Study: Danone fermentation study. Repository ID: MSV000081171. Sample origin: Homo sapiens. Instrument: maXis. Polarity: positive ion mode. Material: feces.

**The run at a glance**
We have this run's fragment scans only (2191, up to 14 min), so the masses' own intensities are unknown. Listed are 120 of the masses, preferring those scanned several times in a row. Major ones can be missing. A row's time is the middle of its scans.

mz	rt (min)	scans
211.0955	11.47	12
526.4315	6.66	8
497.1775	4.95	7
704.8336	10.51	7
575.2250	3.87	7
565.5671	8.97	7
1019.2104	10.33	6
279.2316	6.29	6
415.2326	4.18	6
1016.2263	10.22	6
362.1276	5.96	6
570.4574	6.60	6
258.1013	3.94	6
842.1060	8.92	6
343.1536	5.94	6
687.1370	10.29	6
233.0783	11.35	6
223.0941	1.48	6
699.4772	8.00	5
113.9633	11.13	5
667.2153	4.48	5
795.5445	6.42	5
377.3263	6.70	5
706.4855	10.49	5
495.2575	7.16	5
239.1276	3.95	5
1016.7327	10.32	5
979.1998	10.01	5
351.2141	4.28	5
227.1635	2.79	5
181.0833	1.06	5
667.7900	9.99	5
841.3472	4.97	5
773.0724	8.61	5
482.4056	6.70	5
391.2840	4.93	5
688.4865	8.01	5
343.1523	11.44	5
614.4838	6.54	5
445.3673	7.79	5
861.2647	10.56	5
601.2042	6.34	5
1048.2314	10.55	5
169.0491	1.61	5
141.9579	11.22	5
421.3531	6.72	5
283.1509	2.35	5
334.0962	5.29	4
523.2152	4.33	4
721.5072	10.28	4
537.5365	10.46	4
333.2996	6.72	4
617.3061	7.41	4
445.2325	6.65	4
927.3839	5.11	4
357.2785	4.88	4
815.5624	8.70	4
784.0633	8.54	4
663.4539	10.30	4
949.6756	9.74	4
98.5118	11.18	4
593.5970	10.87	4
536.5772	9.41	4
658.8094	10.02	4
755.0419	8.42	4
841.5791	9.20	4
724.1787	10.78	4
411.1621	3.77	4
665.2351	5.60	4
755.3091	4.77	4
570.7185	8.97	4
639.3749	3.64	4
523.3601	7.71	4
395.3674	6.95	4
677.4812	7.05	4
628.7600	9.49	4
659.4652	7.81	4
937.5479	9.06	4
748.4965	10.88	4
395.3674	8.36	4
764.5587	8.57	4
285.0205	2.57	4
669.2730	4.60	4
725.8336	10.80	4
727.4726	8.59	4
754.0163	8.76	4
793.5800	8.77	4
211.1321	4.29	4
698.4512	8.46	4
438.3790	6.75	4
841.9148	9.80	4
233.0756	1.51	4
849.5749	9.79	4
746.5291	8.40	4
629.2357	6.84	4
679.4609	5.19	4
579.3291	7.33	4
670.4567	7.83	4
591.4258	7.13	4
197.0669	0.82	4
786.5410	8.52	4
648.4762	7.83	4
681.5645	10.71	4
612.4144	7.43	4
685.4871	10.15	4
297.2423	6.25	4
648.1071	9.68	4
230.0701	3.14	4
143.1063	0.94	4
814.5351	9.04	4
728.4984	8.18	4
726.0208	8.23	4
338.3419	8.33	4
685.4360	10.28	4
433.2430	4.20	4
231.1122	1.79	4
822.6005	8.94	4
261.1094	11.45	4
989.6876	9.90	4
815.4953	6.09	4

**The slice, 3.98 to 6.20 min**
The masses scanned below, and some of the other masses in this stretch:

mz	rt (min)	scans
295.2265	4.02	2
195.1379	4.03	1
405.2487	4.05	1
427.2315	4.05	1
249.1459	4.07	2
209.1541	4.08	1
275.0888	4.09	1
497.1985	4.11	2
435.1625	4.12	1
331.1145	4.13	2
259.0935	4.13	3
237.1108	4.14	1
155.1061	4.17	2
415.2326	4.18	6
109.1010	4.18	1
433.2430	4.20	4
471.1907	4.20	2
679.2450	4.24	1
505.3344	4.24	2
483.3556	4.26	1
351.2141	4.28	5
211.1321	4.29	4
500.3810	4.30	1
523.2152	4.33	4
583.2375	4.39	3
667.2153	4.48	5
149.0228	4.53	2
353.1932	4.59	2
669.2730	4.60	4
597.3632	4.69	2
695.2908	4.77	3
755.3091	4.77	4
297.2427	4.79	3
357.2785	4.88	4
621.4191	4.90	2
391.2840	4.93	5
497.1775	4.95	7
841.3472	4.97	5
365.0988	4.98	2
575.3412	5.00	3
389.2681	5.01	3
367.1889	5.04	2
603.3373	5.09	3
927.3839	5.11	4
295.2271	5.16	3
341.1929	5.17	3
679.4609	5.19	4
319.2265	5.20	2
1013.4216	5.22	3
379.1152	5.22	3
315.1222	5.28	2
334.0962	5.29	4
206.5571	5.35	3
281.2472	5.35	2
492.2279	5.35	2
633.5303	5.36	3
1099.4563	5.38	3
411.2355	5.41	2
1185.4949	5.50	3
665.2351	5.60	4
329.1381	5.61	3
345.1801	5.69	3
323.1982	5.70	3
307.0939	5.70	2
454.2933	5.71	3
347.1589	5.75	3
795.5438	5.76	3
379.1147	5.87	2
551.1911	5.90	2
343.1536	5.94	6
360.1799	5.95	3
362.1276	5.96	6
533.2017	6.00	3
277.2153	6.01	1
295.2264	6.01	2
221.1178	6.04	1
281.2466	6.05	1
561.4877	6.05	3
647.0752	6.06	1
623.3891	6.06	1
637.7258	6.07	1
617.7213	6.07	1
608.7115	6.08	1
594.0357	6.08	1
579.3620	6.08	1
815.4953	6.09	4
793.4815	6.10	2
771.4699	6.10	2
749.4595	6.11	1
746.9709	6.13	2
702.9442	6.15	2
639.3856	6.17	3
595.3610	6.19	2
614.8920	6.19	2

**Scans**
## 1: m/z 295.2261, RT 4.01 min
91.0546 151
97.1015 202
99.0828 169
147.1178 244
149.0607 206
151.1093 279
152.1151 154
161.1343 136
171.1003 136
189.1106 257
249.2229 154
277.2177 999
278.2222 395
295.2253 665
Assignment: Composition C18H31O3+; not identified further.

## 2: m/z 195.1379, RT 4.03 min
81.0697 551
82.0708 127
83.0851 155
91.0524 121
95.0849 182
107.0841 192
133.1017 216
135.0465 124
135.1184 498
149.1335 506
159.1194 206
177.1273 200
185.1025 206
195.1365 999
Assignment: Composition C12H19O2+; not identified further.

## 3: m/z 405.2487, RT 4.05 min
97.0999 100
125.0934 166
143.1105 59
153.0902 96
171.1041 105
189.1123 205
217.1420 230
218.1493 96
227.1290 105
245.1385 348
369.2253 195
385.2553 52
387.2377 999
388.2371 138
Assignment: Best ion formula, uncertain: C20H37O8+. This scan alone may not settle the call.
Peak assignments:
- 153.0902: C9H13O2+
- 189.1123: C9H17O4+
- 217.1420: C11H21O4+
- 245.1385: C12H21O5+
- 369.2253: C20H33O6+
- 387.2377: C20H35O7+

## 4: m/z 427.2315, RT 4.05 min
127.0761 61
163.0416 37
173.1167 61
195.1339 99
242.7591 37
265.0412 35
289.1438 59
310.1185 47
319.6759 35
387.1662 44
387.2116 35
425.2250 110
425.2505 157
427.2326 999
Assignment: Best ion formula, uncertain: C20H36NaO8+. This ion alone may not settle the call.

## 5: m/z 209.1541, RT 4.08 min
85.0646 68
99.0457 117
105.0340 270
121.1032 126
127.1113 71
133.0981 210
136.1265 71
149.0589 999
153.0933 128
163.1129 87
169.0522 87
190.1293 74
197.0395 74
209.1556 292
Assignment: Best ion formula, uncertain: C13H21O2+. Some main peaks are unassigned, so the spectrum may be mixed.

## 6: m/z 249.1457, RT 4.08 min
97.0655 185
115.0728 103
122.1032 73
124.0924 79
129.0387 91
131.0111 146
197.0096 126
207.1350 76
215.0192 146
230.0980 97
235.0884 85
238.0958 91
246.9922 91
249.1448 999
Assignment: [M+Na]+ of C13H22O3, probably Methyl dihydrojasmonate, CCCCCC1C(=O)CCC1CC(=O)OC.

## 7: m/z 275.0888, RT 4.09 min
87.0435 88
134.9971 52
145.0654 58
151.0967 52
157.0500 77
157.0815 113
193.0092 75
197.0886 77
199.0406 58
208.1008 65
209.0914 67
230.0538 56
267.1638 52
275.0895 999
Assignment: Composition C13H16NaO5+; not identified further. This ion alone may not settle the call.

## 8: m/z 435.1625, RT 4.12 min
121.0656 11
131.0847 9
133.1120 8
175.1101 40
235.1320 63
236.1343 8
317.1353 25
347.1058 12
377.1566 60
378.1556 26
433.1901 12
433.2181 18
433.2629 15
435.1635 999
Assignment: Best ion formula, uncertain: C20H28NaO9+.
Peak assignments:
- 121.0656: C8H9O+
- 131.0847: C10H11+
- 175.1101: C10H16NaO+
- 235.1320: C14H19O3+
- 317.1353: C16H22NaO5+
- 377.1566: C18H26NaO7+
- 435.1635: precursor

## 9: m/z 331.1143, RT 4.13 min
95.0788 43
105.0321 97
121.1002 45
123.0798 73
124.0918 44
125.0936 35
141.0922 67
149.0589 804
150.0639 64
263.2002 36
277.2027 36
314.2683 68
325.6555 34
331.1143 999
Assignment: Best ion formula, uncertain: C16H20NaO6+.
Peak assignments:
- 121.1002: C9H13+
- 123.0798: C8H11O+
- 125.0936: C6H14NaO+
- 149.0589: C9H9O2+
- 331.1143: precursor

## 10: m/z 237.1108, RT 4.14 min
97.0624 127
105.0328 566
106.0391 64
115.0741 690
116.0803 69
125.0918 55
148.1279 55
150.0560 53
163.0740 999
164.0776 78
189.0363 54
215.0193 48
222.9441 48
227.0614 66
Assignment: Best ion formula, uncertain: C13H17O4+. This scan alone may not settle the call.

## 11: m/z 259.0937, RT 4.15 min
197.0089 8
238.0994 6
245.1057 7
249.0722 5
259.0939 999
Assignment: Best ion formula, uncertain: C13H16NaO4+. This scan alone may not settle the call.

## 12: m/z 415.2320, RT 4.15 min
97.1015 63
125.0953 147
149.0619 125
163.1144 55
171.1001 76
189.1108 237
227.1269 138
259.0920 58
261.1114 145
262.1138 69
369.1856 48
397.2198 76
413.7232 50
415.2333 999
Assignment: Best ion formula, uncertain: C21H35O8+. This scan alone may not settle the call.

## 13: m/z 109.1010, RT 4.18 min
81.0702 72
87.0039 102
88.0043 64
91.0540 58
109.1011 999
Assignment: Best ion formula, uncertain: C8H13+.

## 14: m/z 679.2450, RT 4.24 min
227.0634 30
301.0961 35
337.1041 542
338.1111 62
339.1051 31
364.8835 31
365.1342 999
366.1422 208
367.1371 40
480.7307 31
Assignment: Best ion formula, uncertain: C35H35N8O5S+. This scan alone may not settle the call.
Structure candidates for C35H34N8O5S [M+H]+, most likely first:
- [C-]#[N+]C(=Cc1cc2c(s1)-c1ccc(N(C)CCOC(=O)NCc3ccc(COc4nc(N)nc5nc[nH]c45)cc3)cc1C2(C)C)C(=O)OC 0.20
- COC(=O)C(C#N)=Cc1cc2c(s1)-c1ccc(N(C)CCOC(=O)NCc3ccc(COc4nc(N)nc5nc[nH]c45)cc3)cc1C2(C)C 0.11
- none of these 0.69

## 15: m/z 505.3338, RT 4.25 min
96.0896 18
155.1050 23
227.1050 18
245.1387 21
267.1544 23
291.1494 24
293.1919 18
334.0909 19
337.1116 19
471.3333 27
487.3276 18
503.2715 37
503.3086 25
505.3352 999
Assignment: Composition C24H50NaO9+; not identified further. This ion alone may not settle the call.

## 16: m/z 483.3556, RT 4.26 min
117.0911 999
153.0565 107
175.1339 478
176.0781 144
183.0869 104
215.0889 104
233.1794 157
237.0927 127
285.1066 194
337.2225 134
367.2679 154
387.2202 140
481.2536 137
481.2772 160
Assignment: Composition C24H51O9+; not identified further. This scan alone may not settle the call.

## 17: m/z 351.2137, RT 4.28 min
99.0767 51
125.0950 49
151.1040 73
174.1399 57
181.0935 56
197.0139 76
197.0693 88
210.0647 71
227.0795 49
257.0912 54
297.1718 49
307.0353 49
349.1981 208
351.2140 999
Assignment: Best ion formula, uncertain: C18H32NaO5+. This ion alone may not settle the call.

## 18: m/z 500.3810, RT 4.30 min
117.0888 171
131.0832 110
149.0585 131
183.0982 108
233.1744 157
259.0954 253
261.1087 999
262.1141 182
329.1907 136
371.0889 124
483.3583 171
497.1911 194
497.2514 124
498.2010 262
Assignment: Best ion formula, uncertain: C24H54NO9+. This scan alone may not settle the call. Some main peaks are unassigned, so the spectrum may be mixed.

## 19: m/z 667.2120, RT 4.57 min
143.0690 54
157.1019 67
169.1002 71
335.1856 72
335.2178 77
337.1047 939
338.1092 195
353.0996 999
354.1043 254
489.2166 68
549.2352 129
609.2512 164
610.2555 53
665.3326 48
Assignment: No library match. No formula scored well. Small ions: 169.1002 C13H13+, 157.1019 C12H13+.

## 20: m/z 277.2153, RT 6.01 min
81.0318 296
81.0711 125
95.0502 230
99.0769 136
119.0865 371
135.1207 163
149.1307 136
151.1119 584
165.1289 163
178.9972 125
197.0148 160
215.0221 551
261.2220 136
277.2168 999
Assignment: Best ion formula, uncertain: C18H29O2+.

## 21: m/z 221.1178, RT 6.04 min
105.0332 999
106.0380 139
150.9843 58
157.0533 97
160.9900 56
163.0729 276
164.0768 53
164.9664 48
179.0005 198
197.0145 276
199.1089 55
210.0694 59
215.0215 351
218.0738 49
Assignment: Ion C13H17O3+, likely [M+H]+ of C13H16O3; structure open. Some main peaks are unassigned, so the spectrum may be mixed.

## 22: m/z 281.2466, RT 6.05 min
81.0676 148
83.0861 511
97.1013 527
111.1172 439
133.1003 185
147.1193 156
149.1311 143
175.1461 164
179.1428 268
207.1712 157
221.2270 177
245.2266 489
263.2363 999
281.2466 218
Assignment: Ion C18H33O2+, likely [M+H]+ of C18H32O2; structure open. Likely class: Fatty Acyls.
Peak assignments:
- 83.0861: C6H11+
- 97.1013: C7H13+
- 111.1172: C8H15+
- 133.1003: C10H13+
- 179.1428: C12H19O+
- 221.2270: C16H29+
- 245.2266: C18H29+
- 263.2363: C18H31O+
- 281.2466: precursor

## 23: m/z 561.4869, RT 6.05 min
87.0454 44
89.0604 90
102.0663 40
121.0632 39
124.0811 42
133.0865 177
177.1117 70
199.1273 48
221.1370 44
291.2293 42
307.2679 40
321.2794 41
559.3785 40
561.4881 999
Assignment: Best ion formula, uncertain: C36H65O4+.

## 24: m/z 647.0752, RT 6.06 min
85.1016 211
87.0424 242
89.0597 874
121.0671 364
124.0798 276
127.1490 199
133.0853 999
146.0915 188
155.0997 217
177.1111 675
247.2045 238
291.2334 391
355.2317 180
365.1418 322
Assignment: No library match. No formula scored well. Small ions: 146.0915 C5H12N3O2+, 89.0597 C4H9O2+, 85.1016 C6H13+. Often a marker: 89.0597 (polyethylene glycol unit); isomers are possible.

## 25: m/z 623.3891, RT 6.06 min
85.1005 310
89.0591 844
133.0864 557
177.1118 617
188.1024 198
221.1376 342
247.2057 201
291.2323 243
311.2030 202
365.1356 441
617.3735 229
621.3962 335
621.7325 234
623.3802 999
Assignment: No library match. Tentative formulas, best first: C33H55N2O9+ 0.10. Small ions: 133.0864 C6H13O3+, 89.0591 C4H9O2+, 85.1005 C6H13+. Often a marker: 133.0864 (polyethylene glycol unit), 89.0591 (polyethylene glycol unit); isomers are possible.

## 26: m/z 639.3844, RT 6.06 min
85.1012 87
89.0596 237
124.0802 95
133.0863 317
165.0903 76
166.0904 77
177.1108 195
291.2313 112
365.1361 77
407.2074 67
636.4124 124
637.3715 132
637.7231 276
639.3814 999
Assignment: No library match. No formula scored well. Small ions: 133.0863 C6H13O3+, 89.0596 C4H9O2+, 85.1012 C6H13+. Often a marker: 133.0863 (polyethylene glycol unit), 89.0596 (polyethylene glycol unit); isomers are possible.

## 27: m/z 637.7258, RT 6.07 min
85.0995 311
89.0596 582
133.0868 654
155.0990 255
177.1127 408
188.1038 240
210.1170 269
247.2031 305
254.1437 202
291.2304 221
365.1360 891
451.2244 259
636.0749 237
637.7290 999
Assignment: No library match. No formula scored well. Small ions: 89.0596 C4H9O2+. Often a marker: 89.0596 (polyethylene glycol unit); isomers are possible.

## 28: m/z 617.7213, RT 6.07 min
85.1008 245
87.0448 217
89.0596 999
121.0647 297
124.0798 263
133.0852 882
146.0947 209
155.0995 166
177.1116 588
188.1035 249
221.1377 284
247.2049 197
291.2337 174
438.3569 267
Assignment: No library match. No formula scored well. Small ions: 89.0596 C4H9O2+, 87.0448 C4H7O2+, 85.1008 C6H13+. Often a marker: 89.0596 (polyethylene glycol unit); isomers are possible.

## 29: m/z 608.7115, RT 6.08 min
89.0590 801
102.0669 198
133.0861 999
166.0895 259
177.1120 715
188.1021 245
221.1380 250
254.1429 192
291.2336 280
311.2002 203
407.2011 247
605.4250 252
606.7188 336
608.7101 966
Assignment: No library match. No formula scored well. Small ions: 133.0861 C6H13O3+, 89.0590 C4H9O2+. Often a marker: 133.0861 (polyethylene glycol unit), 89.0590 (polyethylene glycol unit); isomers are possible.

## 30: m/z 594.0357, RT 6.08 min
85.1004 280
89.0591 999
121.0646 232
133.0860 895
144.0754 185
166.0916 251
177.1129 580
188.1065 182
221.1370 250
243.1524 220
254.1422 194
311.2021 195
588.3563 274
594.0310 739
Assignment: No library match. No formula scored well. Small ions: 133.0860 C6H13O3+, 89.0591 C4H9O2+, 85.1004 C6H13+. Often a marker: 133.0860 (polyethylene glycol unit), 89.0591 (polyethylene glycol unit); isomers are possible.

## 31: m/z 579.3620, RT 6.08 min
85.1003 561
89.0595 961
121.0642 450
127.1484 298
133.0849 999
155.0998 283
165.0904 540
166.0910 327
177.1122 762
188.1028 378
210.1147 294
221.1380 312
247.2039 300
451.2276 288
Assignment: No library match. No formula scored well. Small ions: 127.1484 C9H19+, 89.0595 C4H9O2+, 85.1003 C6H13+. Often a marker: 89.0595 (polyethylene glycol unit); isomers are possible.

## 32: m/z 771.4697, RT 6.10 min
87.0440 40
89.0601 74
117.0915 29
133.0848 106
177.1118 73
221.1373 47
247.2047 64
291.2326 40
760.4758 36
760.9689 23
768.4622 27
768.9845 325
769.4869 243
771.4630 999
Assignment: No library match. No formula scored well. Small ions: 117.0915 C6H13O2+, 89.0601 C4H9O2+, 87.0440 C4H7O2+. Often a marker: 89.0601 (polyethylene glycol unit); isomers are possible.

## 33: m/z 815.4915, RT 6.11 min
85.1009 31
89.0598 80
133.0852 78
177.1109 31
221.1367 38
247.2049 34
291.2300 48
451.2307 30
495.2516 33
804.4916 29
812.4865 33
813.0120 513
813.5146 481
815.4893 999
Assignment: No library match. No formula scored well. Small ions: 89.0598 C4H9O2+, 85.1009 C6H13+. Often a marker: 89.0598 (polyethylene glycol unit); isomers are possible.

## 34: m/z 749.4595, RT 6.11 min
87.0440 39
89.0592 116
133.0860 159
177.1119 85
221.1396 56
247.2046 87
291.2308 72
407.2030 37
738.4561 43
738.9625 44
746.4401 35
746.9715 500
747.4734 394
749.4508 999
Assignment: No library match. No formula scored well. Small ions: 133.0860 C6H13O3+, 89.0592 C4H9O2+, 87.0440 C4H7O2+. Often a marker: 133.0860 (polyethylene glycol unit), 89.0592 (polyethylene glycol unit); isomers are possible.

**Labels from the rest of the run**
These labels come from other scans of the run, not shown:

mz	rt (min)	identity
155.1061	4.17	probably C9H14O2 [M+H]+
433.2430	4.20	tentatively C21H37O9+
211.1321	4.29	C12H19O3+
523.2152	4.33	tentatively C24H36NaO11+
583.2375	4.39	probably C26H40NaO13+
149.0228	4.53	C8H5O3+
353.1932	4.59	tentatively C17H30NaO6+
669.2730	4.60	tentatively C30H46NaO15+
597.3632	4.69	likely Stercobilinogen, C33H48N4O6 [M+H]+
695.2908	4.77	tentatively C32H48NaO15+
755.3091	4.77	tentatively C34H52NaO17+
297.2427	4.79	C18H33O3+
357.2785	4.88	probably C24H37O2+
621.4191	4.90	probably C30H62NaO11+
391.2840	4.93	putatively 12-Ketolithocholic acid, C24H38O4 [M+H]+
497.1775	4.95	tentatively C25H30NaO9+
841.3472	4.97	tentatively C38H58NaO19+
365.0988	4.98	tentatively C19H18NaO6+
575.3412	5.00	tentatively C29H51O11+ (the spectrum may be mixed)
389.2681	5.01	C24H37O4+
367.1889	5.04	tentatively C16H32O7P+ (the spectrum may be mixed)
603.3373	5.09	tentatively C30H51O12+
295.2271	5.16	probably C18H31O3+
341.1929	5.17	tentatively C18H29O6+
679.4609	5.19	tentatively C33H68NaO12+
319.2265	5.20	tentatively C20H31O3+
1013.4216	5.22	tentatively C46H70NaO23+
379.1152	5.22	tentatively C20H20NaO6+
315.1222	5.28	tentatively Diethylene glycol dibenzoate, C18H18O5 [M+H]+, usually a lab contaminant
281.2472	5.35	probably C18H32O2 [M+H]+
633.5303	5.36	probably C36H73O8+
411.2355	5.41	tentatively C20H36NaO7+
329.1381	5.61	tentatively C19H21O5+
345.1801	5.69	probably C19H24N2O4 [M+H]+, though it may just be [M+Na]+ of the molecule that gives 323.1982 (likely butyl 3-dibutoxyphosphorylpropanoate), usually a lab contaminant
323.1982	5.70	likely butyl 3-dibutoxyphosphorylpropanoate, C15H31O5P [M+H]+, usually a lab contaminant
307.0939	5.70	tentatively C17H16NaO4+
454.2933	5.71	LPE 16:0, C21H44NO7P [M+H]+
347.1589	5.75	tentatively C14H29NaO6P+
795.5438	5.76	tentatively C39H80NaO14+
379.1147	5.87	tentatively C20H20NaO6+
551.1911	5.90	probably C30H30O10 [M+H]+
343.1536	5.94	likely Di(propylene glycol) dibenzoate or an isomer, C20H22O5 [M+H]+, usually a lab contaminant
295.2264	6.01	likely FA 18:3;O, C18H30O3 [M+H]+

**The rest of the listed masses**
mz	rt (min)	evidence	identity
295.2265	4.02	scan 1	probably C18H31O3+
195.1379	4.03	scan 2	probably C12H19O2+
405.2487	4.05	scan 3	tentatively C20H37O8+
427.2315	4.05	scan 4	tentatively C20H36NaO8+
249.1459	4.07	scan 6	likely Methyl dihydrojasmonate, C13H22O3 [M+Na]+
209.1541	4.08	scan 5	tentatively C13H21O2+ (the spectrum may be mixed)
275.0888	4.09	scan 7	probably C13H16NaO5+
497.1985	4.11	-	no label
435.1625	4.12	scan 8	tentatively C20H28NaO9+
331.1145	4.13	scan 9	tentatively C16H20NaO6+
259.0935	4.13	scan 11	tentatively C13H16NaO4+
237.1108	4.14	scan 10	tentatively C13H17O4+
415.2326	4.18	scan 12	tentatively C21H35O8+
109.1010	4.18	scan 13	tentatively C8H13+
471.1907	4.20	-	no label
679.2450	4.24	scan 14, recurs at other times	tentatively C35H35N8O5S+ (perhaps background, or a peak's tail)
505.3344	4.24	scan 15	probably C24H50NaO9+
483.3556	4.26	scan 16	probably C24H51O9+
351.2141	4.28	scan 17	tentatively C18H32NaO5+
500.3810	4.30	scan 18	tentatively C24H54NO9+ (the spectrum may be mixed)
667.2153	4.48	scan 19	no label
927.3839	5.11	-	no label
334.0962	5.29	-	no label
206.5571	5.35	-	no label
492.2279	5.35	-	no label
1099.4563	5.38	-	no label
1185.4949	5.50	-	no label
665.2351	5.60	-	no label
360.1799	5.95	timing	probably [M+NH4]+ of the molecule that gives 343.1536 (likely Di(propylene glycol) dibenzoate or an isomer), usually a lab contaminant
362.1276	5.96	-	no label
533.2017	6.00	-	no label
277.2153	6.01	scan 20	tentatively C18H29O2+
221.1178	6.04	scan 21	probably C13H16O3 [M+H]+ (the spectrum may be mixed)
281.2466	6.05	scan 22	probably C18H32O2 [M+H]+
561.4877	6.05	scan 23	tentatively C36H65O4+
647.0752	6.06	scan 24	no label
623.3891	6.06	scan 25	no label
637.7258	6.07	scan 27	no label
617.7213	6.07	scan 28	no label
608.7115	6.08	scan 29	no label
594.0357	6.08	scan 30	no label
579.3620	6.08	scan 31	no label
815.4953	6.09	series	probably a PEG-type polymer or detergent, one of a series with steps of C2H4O
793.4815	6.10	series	probably a PEG-type polymer or detergent, one of a series with steps of C2H4O
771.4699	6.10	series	probably a PEG-type polymer or detergent, one of a series with steps of C2H4O
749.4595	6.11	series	probably a PEG-type polymer or detergent, one of a series with steps of C2H4O
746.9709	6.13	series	probably a PEG-type polymer or detergent, one of a series with steps of C2H4O
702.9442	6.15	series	probably a PEG-type polymer or detergent, one of a series with steps of C2H4O
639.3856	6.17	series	probably a PEG-type polymer or detergent, one of a series with steps of C2H4O
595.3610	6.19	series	probably a PEG-type polymer or detergent, one of a series with steps of C2H4O
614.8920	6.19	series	probably a PEG-type polymer or detergent, one of a series with steps of C2H4O

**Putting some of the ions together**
- At 5.94 min, 2 masses probably come from one molecule, likely Di(propylene glycol) dibenzoate or an isomer (C20H22O5), usually a lab contaminant: 343.1536 [M+H]+ and 360.1799 [M+NH4]+.